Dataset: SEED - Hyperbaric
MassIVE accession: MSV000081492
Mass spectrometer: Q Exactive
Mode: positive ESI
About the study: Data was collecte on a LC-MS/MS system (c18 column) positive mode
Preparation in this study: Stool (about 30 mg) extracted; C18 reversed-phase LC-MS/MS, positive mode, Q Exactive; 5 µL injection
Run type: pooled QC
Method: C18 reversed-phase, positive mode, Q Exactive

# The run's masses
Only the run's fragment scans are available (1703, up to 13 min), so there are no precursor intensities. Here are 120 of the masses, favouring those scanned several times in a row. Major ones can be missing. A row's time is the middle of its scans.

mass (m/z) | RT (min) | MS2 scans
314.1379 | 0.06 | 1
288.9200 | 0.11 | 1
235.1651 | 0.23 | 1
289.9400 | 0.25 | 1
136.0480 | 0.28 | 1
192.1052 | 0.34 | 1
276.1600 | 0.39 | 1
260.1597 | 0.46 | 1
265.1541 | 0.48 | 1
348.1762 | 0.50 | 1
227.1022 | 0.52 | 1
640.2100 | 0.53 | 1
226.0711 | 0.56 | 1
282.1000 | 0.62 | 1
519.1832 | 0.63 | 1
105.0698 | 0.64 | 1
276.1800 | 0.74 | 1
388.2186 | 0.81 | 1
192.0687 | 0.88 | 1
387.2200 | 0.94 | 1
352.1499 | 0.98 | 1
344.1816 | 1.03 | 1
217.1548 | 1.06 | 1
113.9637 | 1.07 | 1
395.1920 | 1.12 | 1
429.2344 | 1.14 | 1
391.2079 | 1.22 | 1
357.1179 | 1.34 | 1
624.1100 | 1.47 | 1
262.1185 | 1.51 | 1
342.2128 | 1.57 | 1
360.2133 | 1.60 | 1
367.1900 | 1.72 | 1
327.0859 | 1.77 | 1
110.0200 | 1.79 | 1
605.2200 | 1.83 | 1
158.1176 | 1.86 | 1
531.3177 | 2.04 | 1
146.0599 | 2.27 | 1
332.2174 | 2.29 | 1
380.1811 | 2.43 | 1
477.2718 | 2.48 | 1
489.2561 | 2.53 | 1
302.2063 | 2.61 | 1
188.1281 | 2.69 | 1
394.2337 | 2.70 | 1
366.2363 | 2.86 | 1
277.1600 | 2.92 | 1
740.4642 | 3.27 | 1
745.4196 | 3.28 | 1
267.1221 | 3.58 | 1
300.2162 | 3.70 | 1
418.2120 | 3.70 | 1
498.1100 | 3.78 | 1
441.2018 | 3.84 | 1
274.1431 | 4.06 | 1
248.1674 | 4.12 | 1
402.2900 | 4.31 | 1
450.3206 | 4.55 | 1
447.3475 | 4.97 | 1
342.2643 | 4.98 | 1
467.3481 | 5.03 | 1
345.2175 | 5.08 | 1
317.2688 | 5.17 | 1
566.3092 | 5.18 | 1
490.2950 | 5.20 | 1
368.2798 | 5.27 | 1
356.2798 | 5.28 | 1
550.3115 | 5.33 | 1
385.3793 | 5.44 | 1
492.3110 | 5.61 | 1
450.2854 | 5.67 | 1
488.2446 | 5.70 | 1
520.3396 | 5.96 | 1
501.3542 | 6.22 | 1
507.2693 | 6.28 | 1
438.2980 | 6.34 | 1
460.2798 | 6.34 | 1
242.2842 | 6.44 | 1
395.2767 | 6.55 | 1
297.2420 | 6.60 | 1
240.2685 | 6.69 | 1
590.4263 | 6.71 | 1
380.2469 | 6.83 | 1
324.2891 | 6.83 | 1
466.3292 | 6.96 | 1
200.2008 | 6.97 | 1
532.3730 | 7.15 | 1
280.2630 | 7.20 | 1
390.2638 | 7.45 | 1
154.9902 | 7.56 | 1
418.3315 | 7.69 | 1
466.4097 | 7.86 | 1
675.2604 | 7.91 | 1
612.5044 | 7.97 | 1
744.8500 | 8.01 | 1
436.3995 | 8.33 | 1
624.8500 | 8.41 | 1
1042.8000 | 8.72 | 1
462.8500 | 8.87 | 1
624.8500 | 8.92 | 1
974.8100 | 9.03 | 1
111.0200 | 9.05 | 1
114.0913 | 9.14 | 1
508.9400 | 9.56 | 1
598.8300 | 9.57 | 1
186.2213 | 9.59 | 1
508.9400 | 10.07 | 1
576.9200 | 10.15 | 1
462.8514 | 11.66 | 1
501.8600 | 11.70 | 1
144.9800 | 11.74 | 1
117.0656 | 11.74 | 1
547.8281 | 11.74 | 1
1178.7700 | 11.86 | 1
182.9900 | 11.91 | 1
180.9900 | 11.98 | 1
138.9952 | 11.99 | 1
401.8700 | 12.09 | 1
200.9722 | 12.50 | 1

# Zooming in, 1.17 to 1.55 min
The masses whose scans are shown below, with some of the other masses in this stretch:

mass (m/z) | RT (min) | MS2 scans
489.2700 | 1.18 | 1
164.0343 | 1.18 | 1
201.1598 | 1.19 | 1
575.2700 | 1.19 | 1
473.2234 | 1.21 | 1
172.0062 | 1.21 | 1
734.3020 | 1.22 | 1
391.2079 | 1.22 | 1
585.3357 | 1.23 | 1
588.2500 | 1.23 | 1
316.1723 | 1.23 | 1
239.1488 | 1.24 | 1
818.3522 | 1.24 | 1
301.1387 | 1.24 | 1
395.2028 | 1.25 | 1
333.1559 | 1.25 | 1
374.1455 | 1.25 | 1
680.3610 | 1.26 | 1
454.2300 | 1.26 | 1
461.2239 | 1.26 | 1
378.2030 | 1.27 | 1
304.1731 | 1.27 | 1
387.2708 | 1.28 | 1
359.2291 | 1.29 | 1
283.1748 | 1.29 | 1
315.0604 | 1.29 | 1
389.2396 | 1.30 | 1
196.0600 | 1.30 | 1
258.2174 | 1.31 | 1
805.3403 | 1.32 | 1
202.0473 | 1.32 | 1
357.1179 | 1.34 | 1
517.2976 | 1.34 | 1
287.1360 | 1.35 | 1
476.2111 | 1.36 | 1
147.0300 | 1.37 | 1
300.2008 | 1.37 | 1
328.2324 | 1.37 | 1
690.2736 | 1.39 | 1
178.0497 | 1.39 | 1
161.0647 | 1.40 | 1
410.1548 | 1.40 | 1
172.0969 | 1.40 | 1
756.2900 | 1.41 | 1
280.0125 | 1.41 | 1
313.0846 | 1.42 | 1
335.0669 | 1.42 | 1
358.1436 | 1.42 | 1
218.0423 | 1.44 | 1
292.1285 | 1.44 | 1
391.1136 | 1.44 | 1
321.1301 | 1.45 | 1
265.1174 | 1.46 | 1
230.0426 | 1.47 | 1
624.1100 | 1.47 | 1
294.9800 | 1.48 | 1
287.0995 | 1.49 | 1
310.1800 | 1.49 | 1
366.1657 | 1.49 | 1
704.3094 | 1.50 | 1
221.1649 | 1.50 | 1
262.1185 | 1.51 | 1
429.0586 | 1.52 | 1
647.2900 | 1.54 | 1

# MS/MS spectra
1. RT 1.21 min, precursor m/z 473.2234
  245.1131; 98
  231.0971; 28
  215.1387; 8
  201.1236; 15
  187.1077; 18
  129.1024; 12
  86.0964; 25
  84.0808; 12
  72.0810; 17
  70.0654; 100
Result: Composition C20H33N4O9+; not identified further. Estimated probability 0.99.
Fragment ions:
  70.0654: C4H8N+
  72.0810: C4H10N+
  84.0808: C5H10N+
  86.0964: C5H12N+
  129.1024: C6H13N2O+
  187.1077: C8H15N2O3+
  201.1236: C9H17N2O3+
  215.1387: C10H19N2O3+
  231.0971: C9H15N2O5+
  245.1131: C10H17N2O5+

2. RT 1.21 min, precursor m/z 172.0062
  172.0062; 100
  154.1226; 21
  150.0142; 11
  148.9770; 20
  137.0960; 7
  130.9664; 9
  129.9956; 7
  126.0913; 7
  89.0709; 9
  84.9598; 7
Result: Ion formula probably C6H6NO3S+. Another ion of the same compound would help confirm this.

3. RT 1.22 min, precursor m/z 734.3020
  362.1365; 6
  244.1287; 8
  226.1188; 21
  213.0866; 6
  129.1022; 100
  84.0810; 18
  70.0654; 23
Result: Composition C29H48N7O13S+; not identified further. Estimated probability 0.95.
Fragment ions:
  70.0654: C4H8N+
  84.0810: C5H10N+
  129.1022: C6H13N2O+
  213.0866: C9H13N2O4+
  226.1188: C10H16N3O3+
  244.1287: C10H18N3O4+

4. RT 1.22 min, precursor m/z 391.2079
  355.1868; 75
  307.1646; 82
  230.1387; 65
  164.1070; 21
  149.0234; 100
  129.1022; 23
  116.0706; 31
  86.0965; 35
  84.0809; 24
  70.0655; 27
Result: Ion C17H31N2O8+, likely [M+H]+ of C17H30N2O8; structure open. Estimated probability 0.89. Likely class: Carboxylic acids and derivatives. A better scan would help confirm this.
Ranked candidates for C17H30N2O8 [M+H]+:
  12% CC(C)CC(NCC(=O)C(O)C(O)C(O)CO)C(=O)N1CCCC1C(=O)O (in silico)
  88% none of these
Fragment ions:
  70.0655: C4H8N+
  84.0809: C5H10N+
  86.0965: C5H12N+
  116.0706: C5H10NO2+
  129.1022: C6H13N2O+
  149.0234: C8H5O3+
  164.1070: C10H14NO+
  230.1387: C11H20NO4+
  307.1646: C16H23N2O4+
  355.1868: C17H27N2O6+ loss of 2 H2O

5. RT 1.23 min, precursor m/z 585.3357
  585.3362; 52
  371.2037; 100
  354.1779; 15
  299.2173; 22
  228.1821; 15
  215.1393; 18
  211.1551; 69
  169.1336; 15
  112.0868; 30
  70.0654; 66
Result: Ion C25H45N8O8+, likely [M+H]+ of C25H44N8O8; structure open. Estimated probability 0.93.
Ranked candidates for C25H44N8O8 [M+H]+:
  16% CC(C)C(NC(=O)C1CCCN1C(=O)C(CC(=O)O)NC(=O)C(NC(=O)C(N)CCCNC(=N)N)C(C)C)C(=O)O (in silico)
  84% none of these
Fragment ions:
  70.0654: C4H8N+
  112.0868: C5H10N3+
  169.1336: C9H17N2O+
  211.1551: C10H19N4O+
  215.1393: C10H19N2O3+
  228.1821: C10H22N5O+
  354.1779: C15H24N5O5+
  371.2037: C15H27N6O5+
  585.3362: C25H45N8O8+ (precursor)

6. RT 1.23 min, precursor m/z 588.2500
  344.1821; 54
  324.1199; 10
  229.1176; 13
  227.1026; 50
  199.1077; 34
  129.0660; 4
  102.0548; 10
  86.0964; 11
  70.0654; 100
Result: Ion C24H38N5O12+, likely [M+H]+ of C24H37N5O12; structure open. Estimated probability 0.99.
Ranked candidates for C24H37N5O12 [M+H]+:
  17% CC(C)C(NC(=O)C(CCC(=O)O)NC(=O)C1CCCN1C(=O)C(CC(=O)O)NC(=O)C(N)CCC(=O)O)C(=O)O (in silico)
  83% none of these
Fragment ions:
  70.0654: C4H8N+
  86.0964: C5H12N+
  102.0548: C4H8NO2+
  129.0660: C5H9N2O2+
  199.1077: C9H15N2O3+
  227.1026: C10H15N2O4+
  229.1176: C10H17N2O4+
  324.1199: C14H18N3O6+
  344.1821: C15H26N3O6+

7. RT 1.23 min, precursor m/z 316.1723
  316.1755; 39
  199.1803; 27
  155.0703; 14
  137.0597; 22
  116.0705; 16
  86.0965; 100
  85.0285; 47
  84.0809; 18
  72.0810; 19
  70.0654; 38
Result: Ion formula probably C15H26NO6+. Estimated probability 0.72.
Fragment ions:
  70.0654: C4H8N+
  72.0810: C4H10N+
  84.0809: C5H10N+
  85.0285: C4H5O2+
  86.0965: C5H12N+
  116.0705: C5H10NO2+
  137.0597: C8H9O2+
  155.0703: C8H11O3+
  316.1755: C15H26NO6+ (precursor)

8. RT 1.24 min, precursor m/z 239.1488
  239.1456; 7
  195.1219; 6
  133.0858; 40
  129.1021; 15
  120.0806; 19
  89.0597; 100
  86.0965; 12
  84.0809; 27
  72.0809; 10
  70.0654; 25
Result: Small ions: 120.0806 C8H10N+, 89.0597 C4H9O2+, 86.0965 C5H12N+, 84.0809 C5H10N+, 72.0809 C4H10N+, 70.0654 C4H8N+. Possible markers: 120.0806 (phenylalanine immonium), 89.0597 (polyethylene glycol unit), 84.0809 (lysine or pipecolate immonium). No confident formula. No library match.

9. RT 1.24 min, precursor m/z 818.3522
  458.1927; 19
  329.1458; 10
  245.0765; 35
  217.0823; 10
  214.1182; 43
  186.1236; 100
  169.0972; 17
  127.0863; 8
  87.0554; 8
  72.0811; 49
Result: Small ions: 169.0972 C8H13N2O2+, 87.0554 C3H7N2O+, 72.0811 C4H10N+. No confident formula. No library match.

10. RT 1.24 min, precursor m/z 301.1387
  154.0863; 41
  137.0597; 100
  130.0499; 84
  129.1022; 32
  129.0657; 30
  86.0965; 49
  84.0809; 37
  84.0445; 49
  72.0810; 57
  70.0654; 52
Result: Ion C13H21N2O6+, likely [M+H]+ of C13H20N2O6; structure open. Estimated probability 0.71.
Fragment ions:
  70.0654: C4H8N+
  72.0810: C4H10N+
  84.0445: C4H6NO+
  84.0809: C5H10N+
  86.0965: C5H12N+
  129.0657: C5H9N2O2+
  129.1022: C6H13N2O+
  130.0499: C5H8NO3+
  137.0597: C8H9O2+
  154.0863: C8H12NO2+

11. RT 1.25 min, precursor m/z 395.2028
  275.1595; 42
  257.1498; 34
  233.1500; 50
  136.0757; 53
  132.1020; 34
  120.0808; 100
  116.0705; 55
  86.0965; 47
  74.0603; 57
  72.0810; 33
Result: Ion formula probably C16H31N2O9+. Estimated probability 0.54.
Fragment ions:
  72.0810: C4H10N+
  74.0603: C3H8NO+
  86.0965: C5H12N+
  116.0705: C5H10NO2+
  120.0808: C8H10N+
  132.1020: C6H14NO2+
  136.0757: C8H10NO+
  233.1500: C10H21N2O4+
  257.1498: C12H21N2O4+
  275.1595: C12H23N2O5+

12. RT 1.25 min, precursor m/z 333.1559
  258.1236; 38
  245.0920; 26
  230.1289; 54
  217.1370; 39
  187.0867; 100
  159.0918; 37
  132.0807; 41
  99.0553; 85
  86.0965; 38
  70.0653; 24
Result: [M+H]+ of C16H20N4O4; probably CC(N)C(=O)NC(Cc1c[nH]c2ccccc12)C(=O)NCC(=O)O or a near isomer. Estimated probability 0.72.
Fragment ions:
  70.0653: C4H8N+
  86.0965: C5H12N+
  99.0553: C4H7N2O+
  132.0807: C9H10N+
  159.0918: C10H11N2+
  187.0867: C11H11N2O+
  230.1289: C13H16N3O+
  245.0920: C13H13N2O3+ loss of C3H8N2O
  258.1236: C14H16N3O2+ loss of C2H5NO2

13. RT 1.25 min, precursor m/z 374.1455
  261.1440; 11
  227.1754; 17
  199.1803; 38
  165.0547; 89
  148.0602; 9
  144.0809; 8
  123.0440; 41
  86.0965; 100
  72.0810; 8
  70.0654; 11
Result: Composition C16H24NO9+; not identified further. Estimated probability 0.95.
Fragment ions:
  123.0440: C7H7O2+
  165.0547: C9H9O3+

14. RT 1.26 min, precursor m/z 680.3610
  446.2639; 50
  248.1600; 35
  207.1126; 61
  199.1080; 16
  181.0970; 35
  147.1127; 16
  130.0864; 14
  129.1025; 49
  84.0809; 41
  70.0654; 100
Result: Ion C31H50N7O10+, likely [M+H]+ of C31H49N7O10; structure open. Estimated probability 0.95.
Ranked candidates for C31H49N7O10 [M+H]+:
  19% CC(O)C(NC(=O)C(NC(=O)C1CCCN1C(=O)C(Cc1ccccc1)NC(=O)C(N)CO)C(C)O)C(=O)NC(CCCCN)C(=O)O (in silico)
  81% none of these
Fragment ions:
  70.0654: C4H8N+
  84.0809: C5H10N+
  129.1025: C6H13N2O+
  130.0864: C6H12NO2+
  147.1127: C6H15N2O2+
  181.0970: C9H13N2O2+
  199.1080: C9H15N2O3+
  207.1126: C11H15N2O2+
  248.1600: C10H22N3O4+
  446.2639: C24H36N3O5+

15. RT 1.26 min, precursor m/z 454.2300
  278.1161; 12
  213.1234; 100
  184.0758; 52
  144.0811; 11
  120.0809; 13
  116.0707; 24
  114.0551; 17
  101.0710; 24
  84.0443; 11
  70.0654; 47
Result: Small ions: 144.0811 C10H10N+, 120.0809 C8H10N+, 116.0707 C5H10NO2+, 114.0551 C5H8NO2+, 101.0710 C4H9N2O+, 84.0443 C4H6NO+, 70.0654 C4H8N+. Possible markers: 70.0654 (proline immonium). No confident formula. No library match.

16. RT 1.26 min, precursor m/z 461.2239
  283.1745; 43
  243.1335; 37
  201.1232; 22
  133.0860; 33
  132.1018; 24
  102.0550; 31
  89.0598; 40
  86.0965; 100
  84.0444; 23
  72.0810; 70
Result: Ion C19H33N4O9+, likely [M+H]+ of C19H32N4O9; structure open. Estimated probability 0.89. Likely class: Polypeptides. A better scan would help confirm this.
Fragment ions:
  72.0810: C4H10N+
  84.0444: C4H6NO+
  86.0965: C5H12N+
  89.0598: C4H9O2+
  102.0550: C4H8NO2+
  132.1018: C6H14NO2+
  133.0860: C6H13O3+
  201.1232: C9H17N2O3+
  243.1335: C11H19N2O4+
  283.1745: C12H27O7+

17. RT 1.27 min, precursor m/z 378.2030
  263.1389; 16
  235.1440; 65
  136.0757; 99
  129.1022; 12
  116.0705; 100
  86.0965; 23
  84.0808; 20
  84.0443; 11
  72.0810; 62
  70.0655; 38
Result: Ion C19H28N3O5+, likely [M+H]+ of C19H27N3O5; structure open. Estimated probability 0.97.
Ranked candidates for C19H27N3O5 [M+H]+:
  27% Val-Tyr-Pro, CC(C)C(N)C(=O)NC(Cc1ccc(O)cc1)C(=O)N1CCCC1C(=O)O
  20% Tyr-Val-Pro, CC(C)C(NC(=O)C(N)Cc1ccc(O)cc1)C(=O)N1CCCC1C(=O)O
  53% none of these
Fragment ions:
  70.0655: C4H8N+
  72.0810: C4H10N+
  84.0443: C4H6NO+
  84.0808: C5H10N+
  86.0965: C5H12N+
  116.0705: C5H10NO2+
  129.1022: C6H13N2O+
  136.0757: C8H10NO+
  235.1440: C13H19N2O2+
  263.1389: C14H19N2O3+

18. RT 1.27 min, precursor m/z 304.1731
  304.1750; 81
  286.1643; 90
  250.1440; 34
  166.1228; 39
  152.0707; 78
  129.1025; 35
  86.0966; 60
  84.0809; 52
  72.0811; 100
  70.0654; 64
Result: Small ions: 166.1228 C10H16NO+, 129.1025 C6H13N2O+, 86.0966 C5H12N+, 84.0809 C5H10N+, 72.0811 C4H10N+, 70.0654 C4H8N+. Possible markers: 86.0966 (leucine or isoleucine immonium), 84.0809 (lysine or pipecolate immonium), 70.0654 (proline immonium). No confident formula. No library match.

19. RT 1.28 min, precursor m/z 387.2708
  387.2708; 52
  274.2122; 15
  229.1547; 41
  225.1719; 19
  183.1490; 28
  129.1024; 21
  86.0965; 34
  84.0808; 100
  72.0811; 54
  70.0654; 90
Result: Level 4: C17H34N6O4 | [M+H]+.
Fragment ions:
  70.0654: C4H8N+
  72.0811: C4H10N+
  84.0808: C5H10N+
  86.0965: C5H12N+
  129.1024: C6H13N2O+
  183.1490: C10H19N2O+
  225.1719: C11H21N4O+
  229.1547: C11H21N2O3+
  274.2122: C13H28N3O3+
  387.2708: C17H35N6O4+ (precursor)

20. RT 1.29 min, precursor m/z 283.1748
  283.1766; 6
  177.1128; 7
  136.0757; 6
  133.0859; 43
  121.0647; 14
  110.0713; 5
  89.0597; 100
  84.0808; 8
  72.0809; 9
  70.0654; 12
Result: Small ions: 136.0757 C8H10NO+, 133.0859 C6H13O3+, 89.0597 C4H9O2+, 84.0808 C5H10N+, 72.0809 C4H10N+, 70.0654 C4H8N+. Possible markers: 133.0859 (polyethylene glycol unit), 89.0597 (polyethylene glycol unit). No confident formula. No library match.

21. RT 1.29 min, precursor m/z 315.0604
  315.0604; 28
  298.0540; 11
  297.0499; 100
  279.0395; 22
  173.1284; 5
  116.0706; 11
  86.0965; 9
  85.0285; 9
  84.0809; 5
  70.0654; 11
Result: Ion C15H11N2O6+, likely [M+H]+ of C15H10N2O6; structure open. Estimated probability 0.92.
Fragment ions:
  85.0285: C4H5O2+
  297.0499: C15H9N2O5+ loss of H2O
  315.0604: C15H11N2O6+ (precursor)

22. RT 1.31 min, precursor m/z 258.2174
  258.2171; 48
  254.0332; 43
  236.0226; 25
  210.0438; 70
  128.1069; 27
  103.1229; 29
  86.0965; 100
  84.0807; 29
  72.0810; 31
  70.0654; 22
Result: Ion C13H28N3O2+, likely [M+H]+ of C13H27N3O2; structure open. A better scan would help confirm this. Estimated probability 0.81.
Ranked candidates for C13H27N3O2 [M+H]+:
  8% CC(=O)NC(CC(C)C)C(=O)NCCCCCN (in silico)
  6% CCC(C)C(NC(C)=O)C(=O)NCCCCCN (in silico)
  86% none of these
Fragment ions:
  70.0654: C4H8N+
  72.0810: C4H10N+
  84.0807: C5H10N+
  86.0965: C5H12N+
  103.1229: C5H15N2+
  128.1069: C7H14NO+
  258.2171: C13H28N3O2+ (precursor)

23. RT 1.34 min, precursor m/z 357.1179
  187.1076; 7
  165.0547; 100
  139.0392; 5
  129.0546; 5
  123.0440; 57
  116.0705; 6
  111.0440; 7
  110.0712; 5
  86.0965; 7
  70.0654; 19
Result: Small ions: 139.0392 C7H7O3+, 123.0440 C7H7O2+, 116.0705 C5H10NO2+, 111.0440 C6H7O2+, 86.0965 C5H12N+, 70.0654 C4H8N+. Possible markers: 70.0654 (proline immonium). No confident formula. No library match.

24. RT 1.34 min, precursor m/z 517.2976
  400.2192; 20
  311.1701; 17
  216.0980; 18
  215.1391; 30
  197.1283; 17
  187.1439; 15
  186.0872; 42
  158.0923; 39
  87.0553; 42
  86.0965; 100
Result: Ion C22H41N6O8+, likely [M+H]+ of C22H40N6O8; structure open. Estimated probability 0.92.
Ranked candidates for C22H40N6O8 [M+H]+:
  10% CC(C)CC(N)C(=O)NC(C(=O)NC(CC(N)=O)C(=O)NC(C)C(=O)NC(C(=O)O)C(C)C)C(C)O (in silico)
  90% none of these
Fragment ions:
  86.0965: C5H12N+
  87.0553: C3H7N2O+
  158.0923: C6H12N3O2+
  186.0872: C7H12N3O3+
  187.1439: C9H19N2O2+
  197.1283: C10H17N2O2+
  215.1391: C10H19N2O3+
  216.0980: C8H14N3O4+
  400.2192: C17H30N5O6+

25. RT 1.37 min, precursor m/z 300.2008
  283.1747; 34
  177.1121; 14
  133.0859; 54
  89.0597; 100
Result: Hexaethylene glycol, OCCOCCOCCOCCOCCOCCO or a close isomer (C12H26O7, [M+NH4]+). Estimated probability 0.95.
Ranked candidates for C12H26O7 [M+NH4]+:
  47% Hexaethylene glycol, OCCOCCOCCOCCOCCOCCO
  53% none of these
Fragment ions:
  89.0597: C4H9O2+
  133.0859: C6H13O3+
  283.1747: C12H27O7+ loss of NH3

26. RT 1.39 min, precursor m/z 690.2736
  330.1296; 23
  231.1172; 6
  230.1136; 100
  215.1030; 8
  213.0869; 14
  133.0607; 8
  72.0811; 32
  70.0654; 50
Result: Composition C27H44N7O12S+; not identified further. Estimated probability 0.98.
Fragment ions:
  70.0654: C4H8N+
  72.0811: C4H10N+
  133.0607: C4H9N2O3+
  213.0869: C9H13N2O4+
  230.1136: C9H16N3O4+

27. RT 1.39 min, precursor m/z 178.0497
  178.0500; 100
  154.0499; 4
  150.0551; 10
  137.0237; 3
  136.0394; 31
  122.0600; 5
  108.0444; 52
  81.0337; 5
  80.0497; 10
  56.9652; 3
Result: [M+H-H2O]+ of C9H9NO4: N-Acetyl Mesalazine, CC(=O)Nc1ccc(O)c(C(=O)O)c1. Estimated probability 0.92.
Ranked candidates for C9H9NO4 [M+H-H2O]+:
  92% N-Acetyl Mesalazine, CC(=O)Nc1ccc(O)c(C(=O)O)c1
  8% none of these
Fragment ions:
  80.0497: C5H6N+ loss of C4H2O3
  81.0337: C5H5O+ loss of C4H3NO2
  108.0444: C6H6NO+ loss of C3H2O2
  122.0600: C7H8NO+ loss of C2O2
  136.0394: C7H6NO2+ loss of C2H2O
  137.0237: C7H5O3+ loss of C2H3N
  150.0551: C8H8NO2+ loss of CO
  178.0500: C9H8NO3+ (precursor)

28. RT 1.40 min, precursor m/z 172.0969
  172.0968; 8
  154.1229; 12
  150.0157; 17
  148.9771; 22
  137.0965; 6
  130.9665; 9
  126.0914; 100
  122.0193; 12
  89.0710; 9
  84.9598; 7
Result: Ion C8H14NO3+, likely [M+H]+ of C8H13NO3; structure open. Estimated probability 0.92.
Fragment ions:
  126.0914: C7H12NO+ loss of CH2O2
  172.0968: C8H14NO3+ (precursor)

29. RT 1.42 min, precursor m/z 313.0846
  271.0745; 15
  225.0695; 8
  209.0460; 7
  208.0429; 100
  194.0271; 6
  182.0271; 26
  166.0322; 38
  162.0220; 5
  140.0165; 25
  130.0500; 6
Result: [M+H]+ of C13H16N2O5S, probably Acetaminophen mercapturate, CC(=O)Nc1ccc(O)c(SCC(NC(C)=O)C(=O)O)c1. Estimated probability 0.75. Likely class: Carboxylic acids and derivatives.
Ranked candidates for C13H16N2O5S [M+H]+:
  75% Acetaminophen mercapturate, CC(=O)Nc1ccc(O)c(SCC(NC(C)=O)C(=O)O)c1
  25% none of these
Fragment ions:
  130.0500: C5H8NO3+ (piece *CC(NC(C)=O)C(=O)O)
  140.0165: C6H6NOS+
  162.0220: C5H8NO3S+ (piece *SCC(NC(C)=O)C(=O)O)
  166.0322: C8H8NOS+
  182.0271: C8H8NO2S+ (piece *Sc1cc(NC(C)=O)ccc1O)
  194.0271: C9H8NO2S+
  208.0429: C10H10NO2S+
  225.0695: C10H13N2O2S+ loss of C3H4O3
  271.0745: C11H15N2O4S+ loss of C2H2O

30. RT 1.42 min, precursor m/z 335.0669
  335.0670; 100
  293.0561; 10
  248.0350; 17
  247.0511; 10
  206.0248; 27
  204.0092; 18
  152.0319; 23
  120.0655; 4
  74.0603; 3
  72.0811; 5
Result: Elutes with scan 29, and together they fit one molecule, C13H16N2O5S, as [M+H]+ there and [M+Na]+ here. So this ion is probably C13H16N2NaO5S+.
Ranked candidates for C13H16N2O5S [M+Na]+:
  48% Acetaminophen mercapturate, CC(=O)Nc1ccc(O)c(SCC(NC(C)=O)C(=O)O)c1
  52% none of these
Fragment ions:
  72.0811: C4H10N+
  74.0603: C3H8NO+
  120.0655: C4H10NO3+
  152.0319: C5H7NNaO3+
  204.0092: C8H7NNaO2S+
  206.0248: C8H9NNaO2S+
  247.0511: C10H12N2NaO2S+ loss of C3H4O3
  248.0350: C10H11NNaO3S+ loss of C3H5NO2
  293.0561: C11H14N2NaO4S+ loss of C2H2O
  335.0670: C13H16N2NaO5S+ (precursor)

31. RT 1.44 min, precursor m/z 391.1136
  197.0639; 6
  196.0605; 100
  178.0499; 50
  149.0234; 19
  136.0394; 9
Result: Elutes with scan 27, and the two masses fit one molecule, C9H9NO4, as [M+H-H2O]+ there and [2M+H]+ here. So this ion is probably C18H19N2O8+.
Fragment ions:
  136.0394: C7H6NO2+
  149.0234: C8H5O3+
  178.0499: C9H8NO3+
  196.0605: C9H10NO4+

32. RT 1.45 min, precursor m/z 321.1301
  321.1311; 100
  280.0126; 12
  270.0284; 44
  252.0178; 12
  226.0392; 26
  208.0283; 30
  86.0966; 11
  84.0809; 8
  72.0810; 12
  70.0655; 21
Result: Elutes with scan 25, and the two masses fit one molecule, C12H26O7, as [M+NH4]+ there and [M+K]+ here. From this scan alone: Small ions: 86.0966 C5H12N+, 84.0809 C5H10N+, 72.0810 C4H10N+, 70.0655 C4H8N+. Possible markers: 86.0966 (leucine or isoleucine immonium), 84.0809 (lysine or pipecolate immonium), 70.0655 (proline immonium). No confident formula. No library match.

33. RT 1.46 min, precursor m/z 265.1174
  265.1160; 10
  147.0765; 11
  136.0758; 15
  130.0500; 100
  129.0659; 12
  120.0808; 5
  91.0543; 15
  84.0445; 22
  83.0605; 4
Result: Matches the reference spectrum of Phenylacetylglutamine. Formula C13H16N2O4, ion [M+H]+, structure NC(=O)CCC(NC(=O)Cc1ccccc1)C(=O)O.
Fragment ions:
  83.0605: C4H7N2+
  84.0445: C4H6NO+
  91.0543: C7H7+ benzyl/tropylium
  129.0659: C5H9N2O2+
  130.0500: C5H8NO3+ (piece *C(CCC(N)=O)C(=O)O)
  136.0758: C8H10NO+ (piece *NC(=O)Cc1ccccc1)
  147.0765: C5H11N2O3+ (piece *NC(CCC(N)=O)C(=O)O)
  265.1160: C13H17N2O4+ (precursor)

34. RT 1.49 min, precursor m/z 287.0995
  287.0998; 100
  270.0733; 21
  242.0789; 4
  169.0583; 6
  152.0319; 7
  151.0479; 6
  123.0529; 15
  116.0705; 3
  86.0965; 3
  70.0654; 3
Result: Elutes with scan 33, and together they fit one molecule, C13H16N2O4, as [M+H]+ there and [M+Na]+ here. [M+Na]+ of C13H16N2O4: Phenylacetylglutamine, NC(=O)CCC(NC(=O)Cc1ccccc1)C(=O)O. Estimated probability 0.93.
Ranked candidates for C13H16N2O4 [M+Na]+:
  93% Phenylacetylglutamine, NC(=O)CCC(NC(=O)Cc1ccccc1)C(=O)O
  7% none of these
Fragment ions:
  70.0654: C4H8N+
  86.0965: C5H12N+
  116.0705: C5H10NO2+
  123.0529: C4H8N2NaO+
  151.0479: C5H8N2NaO2+
  152.0319: C5H7NNaO3+
  169.0583: C5H10N2NaO3+
  242.0789: C12H13NNaO3+ loss of CH3NO
  270.0733: C13H13NNaO4+ loss of NH3
  287.0998: C13H16N2NaO4+ (precursor)

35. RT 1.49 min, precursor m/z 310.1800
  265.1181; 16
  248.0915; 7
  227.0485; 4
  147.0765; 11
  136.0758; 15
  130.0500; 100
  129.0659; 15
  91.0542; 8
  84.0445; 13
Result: Small ions: 147.0765 C5H11N2O3+, 136.0758 C8H10NO+, 91.0542 C7H7+, 84.0445 C4H6NO+. Possible markers: 136.0758 (tyrosine immonium). No confident formula. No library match.

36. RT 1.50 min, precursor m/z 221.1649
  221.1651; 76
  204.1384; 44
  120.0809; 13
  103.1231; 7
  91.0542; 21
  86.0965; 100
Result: Ion C13H21N2O+, likely [M+H]+ of C13H20N2O; structure open. Estimated probability 0.99.
Ranked candidates for C13H20N2O [M+H]+:
  23% N-(5-aminopentyl)-2-phenylacetamide, NCCCCCNC(=O)Cc1ccccc1 (in silico)
  77% none of these
Fragment ions:
  86.0965: C5H12N+
  91.0542: C7H7+
  103.1231: C5H15N2+
  120.0809: C8H10N+
  204.1384: C13H18NO+ loss of NH3
  221.1651: C13H21N2O+ (precursor)

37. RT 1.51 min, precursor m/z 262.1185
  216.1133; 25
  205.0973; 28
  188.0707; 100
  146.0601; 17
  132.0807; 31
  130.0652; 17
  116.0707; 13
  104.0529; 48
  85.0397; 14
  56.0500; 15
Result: [M+H]+ of C13H15N3O3; a weak lead is Glycyl-tryptophan, NCC(=O)NC(Cc1c[nH]c2ccccc12)C(=O)O or something close to it. Estimated probability 0.69.
Fragment ions:
  56.0500: C3H6N+
  85.0397: C3H5N2O+
  116.0707: C5H10NO2+
  130.0652: C9H8N+
  132.0807: C9H10N+
  146.0601: C9H8NO+
  188.0707: C11H10NO2+ loss of C2H6N2O
  205.0973: C11H13N2O2+ loss of C2H3NO
  216.1133: C12H14N3O+ loss of CH2O2

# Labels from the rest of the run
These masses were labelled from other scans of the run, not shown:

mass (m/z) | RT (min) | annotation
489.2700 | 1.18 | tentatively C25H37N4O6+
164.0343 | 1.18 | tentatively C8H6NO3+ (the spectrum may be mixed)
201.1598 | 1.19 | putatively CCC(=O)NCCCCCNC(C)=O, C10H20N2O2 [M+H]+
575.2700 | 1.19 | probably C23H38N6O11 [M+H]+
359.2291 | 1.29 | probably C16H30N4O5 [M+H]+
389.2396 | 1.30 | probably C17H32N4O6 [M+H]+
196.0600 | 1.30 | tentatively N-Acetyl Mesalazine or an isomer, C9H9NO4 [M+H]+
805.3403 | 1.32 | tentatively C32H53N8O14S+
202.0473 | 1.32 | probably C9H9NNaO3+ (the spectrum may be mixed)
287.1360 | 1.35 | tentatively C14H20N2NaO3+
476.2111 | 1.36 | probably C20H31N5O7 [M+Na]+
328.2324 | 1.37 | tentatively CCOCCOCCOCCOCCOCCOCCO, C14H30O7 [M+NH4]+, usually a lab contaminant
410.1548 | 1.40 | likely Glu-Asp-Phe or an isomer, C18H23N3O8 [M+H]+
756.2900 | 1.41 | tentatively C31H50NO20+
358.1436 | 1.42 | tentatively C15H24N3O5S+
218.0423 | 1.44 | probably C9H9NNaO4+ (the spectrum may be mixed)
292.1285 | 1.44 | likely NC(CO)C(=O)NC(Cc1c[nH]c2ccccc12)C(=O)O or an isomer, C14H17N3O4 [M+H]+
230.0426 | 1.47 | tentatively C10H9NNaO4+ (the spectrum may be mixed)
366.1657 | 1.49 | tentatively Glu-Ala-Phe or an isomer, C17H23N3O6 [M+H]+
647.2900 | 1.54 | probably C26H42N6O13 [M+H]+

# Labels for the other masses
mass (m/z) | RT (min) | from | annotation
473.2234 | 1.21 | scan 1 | C20H33N4O9+
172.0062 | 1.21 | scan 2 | tentatively C6H6NO3S+
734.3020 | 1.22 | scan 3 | C29H48N7O13S+
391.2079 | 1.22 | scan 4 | probably C17H30N2O8 [M+H]+
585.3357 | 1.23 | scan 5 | probably C25H44N8O8 [M+H]+
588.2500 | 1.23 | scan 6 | probably C24H37N5O12 [M+H]+
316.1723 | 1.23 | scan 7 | tentatively C15H26NO6+
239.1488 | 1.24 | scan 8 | not assigned
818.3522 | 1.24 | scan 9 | not assigned
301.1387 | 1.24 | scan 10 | probably C13H20N2O6 [M+H]+
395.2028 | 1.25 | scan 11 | tentatively C16H31N2O9+
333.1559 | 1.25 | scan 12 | likely CC(N)C(=O)NC(Cc1c[nH]c2ccccc12)C(=O)NCC(=O)O or an isomer, C16H20N4O4 [M+H]+
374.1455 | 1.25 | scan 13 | C16H24NO9+
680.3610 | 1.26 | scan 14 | probably C31H49N7O10 [M+H]+
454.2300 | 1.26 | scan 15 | not assigned
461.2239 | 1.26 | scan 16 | probably C19H32N4O9 [M+H]+
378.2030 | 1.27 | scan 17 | probably C19H27N3O5 [M+H]+
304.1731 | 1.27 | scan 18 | not assigned
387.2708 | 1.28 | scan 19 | probably C17H34N6O4 [M+H]+
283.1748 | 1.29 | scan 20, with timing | probably [M+H]+ of the molecule that gives 300.2008 (Hexaethylene glycol or an isomer), usually a lab contaminant
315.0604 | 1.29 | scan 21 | probably C15H10N2O6 [M+H]+
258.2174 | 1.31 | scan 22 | probably C13H27N3O2 [M+H]+
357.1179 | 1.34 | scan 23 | not assigned
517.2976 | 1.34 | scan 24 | probably C22H40N6O8 [M+H]+
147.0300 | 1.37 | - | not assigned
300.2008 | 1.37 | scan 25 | Hexaethylene glycol or an isomer, C12H26O7 [M+NH4]+, usually a lab contaminant
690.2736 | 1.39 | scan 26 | C27H44N7O12S+
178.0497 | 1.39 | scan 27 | N-Acetyl Mesalazine, C9H9NO4 [M+H-H2O]+
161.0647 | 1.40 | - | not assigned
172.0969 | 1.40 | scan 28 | probably C8H13NO3 [M+H]+
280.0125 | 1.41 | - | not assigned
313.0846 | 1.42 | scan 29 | likely Acetaminophen mercapturate, C13H16N2O5S [M+H]+
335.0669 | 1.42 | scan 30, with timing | probably [M+Na]+ of the molecule that gives 313.0846 (likely Acetaminophen mercapturate)
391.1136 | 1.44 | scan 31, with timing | probably [2M+H]+ of the molecule that gives 178.0497 (N-Acetyl Mesalazine)
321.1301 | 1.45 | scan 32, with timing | probably [M+K]+ of the molecule that gives 300.2008 (Hexaethylene glycol or an isomer), usually a lab contaminant
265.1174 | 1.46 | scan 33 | putatively Phenylacetylglutamine, C13H16N2O4 [M+H]+
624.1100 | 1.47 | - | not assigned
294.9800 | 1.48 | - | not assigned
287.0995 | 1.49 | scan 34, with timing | probably [M+Na]+ of the molecule that gives 265.1174 (putatively Phenylacetylglutamine)
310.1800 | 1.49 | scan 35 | not assigned
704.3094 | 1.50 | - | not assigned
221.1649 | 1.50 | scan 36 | probably C13H20N2O [M+H]+
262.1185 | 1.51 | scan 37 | tentatively Glycyl-tryptophan or an isomer, C13H15N3O3 [M+H]+
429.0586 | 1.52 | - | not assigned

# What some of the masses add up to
- At 1.37 min, 3 masses probably come from one molecule, Hexaethylene glycol or an isomer (C12H26O7), usually a lab contaminant: 300.2008 [M+NH4]+, 283.1748 [M+H]+ and 321.1301 [M+K]+.
- At 1.39 min, 2 masses probably come from one molecule, N-Acetyl Mesalazine (C9H9NO4): 178.0497 [M+H-H2O]+ and 391.1136 [2M+H]+.
- At 1.42 min, 2 masses probably come from one molecule, likely Acetaminophen mercapturate (C13H16N2O5S): 313.0846 [M+H]+ and 335.0669 [M+Na]+.
- At 1.46 min, 2 masses probably come from one molecule, putatively Phenylacetylglutamine (C13H16N2O4): 265.1174 [M+H]+ and 287.0995 [M+Na]+.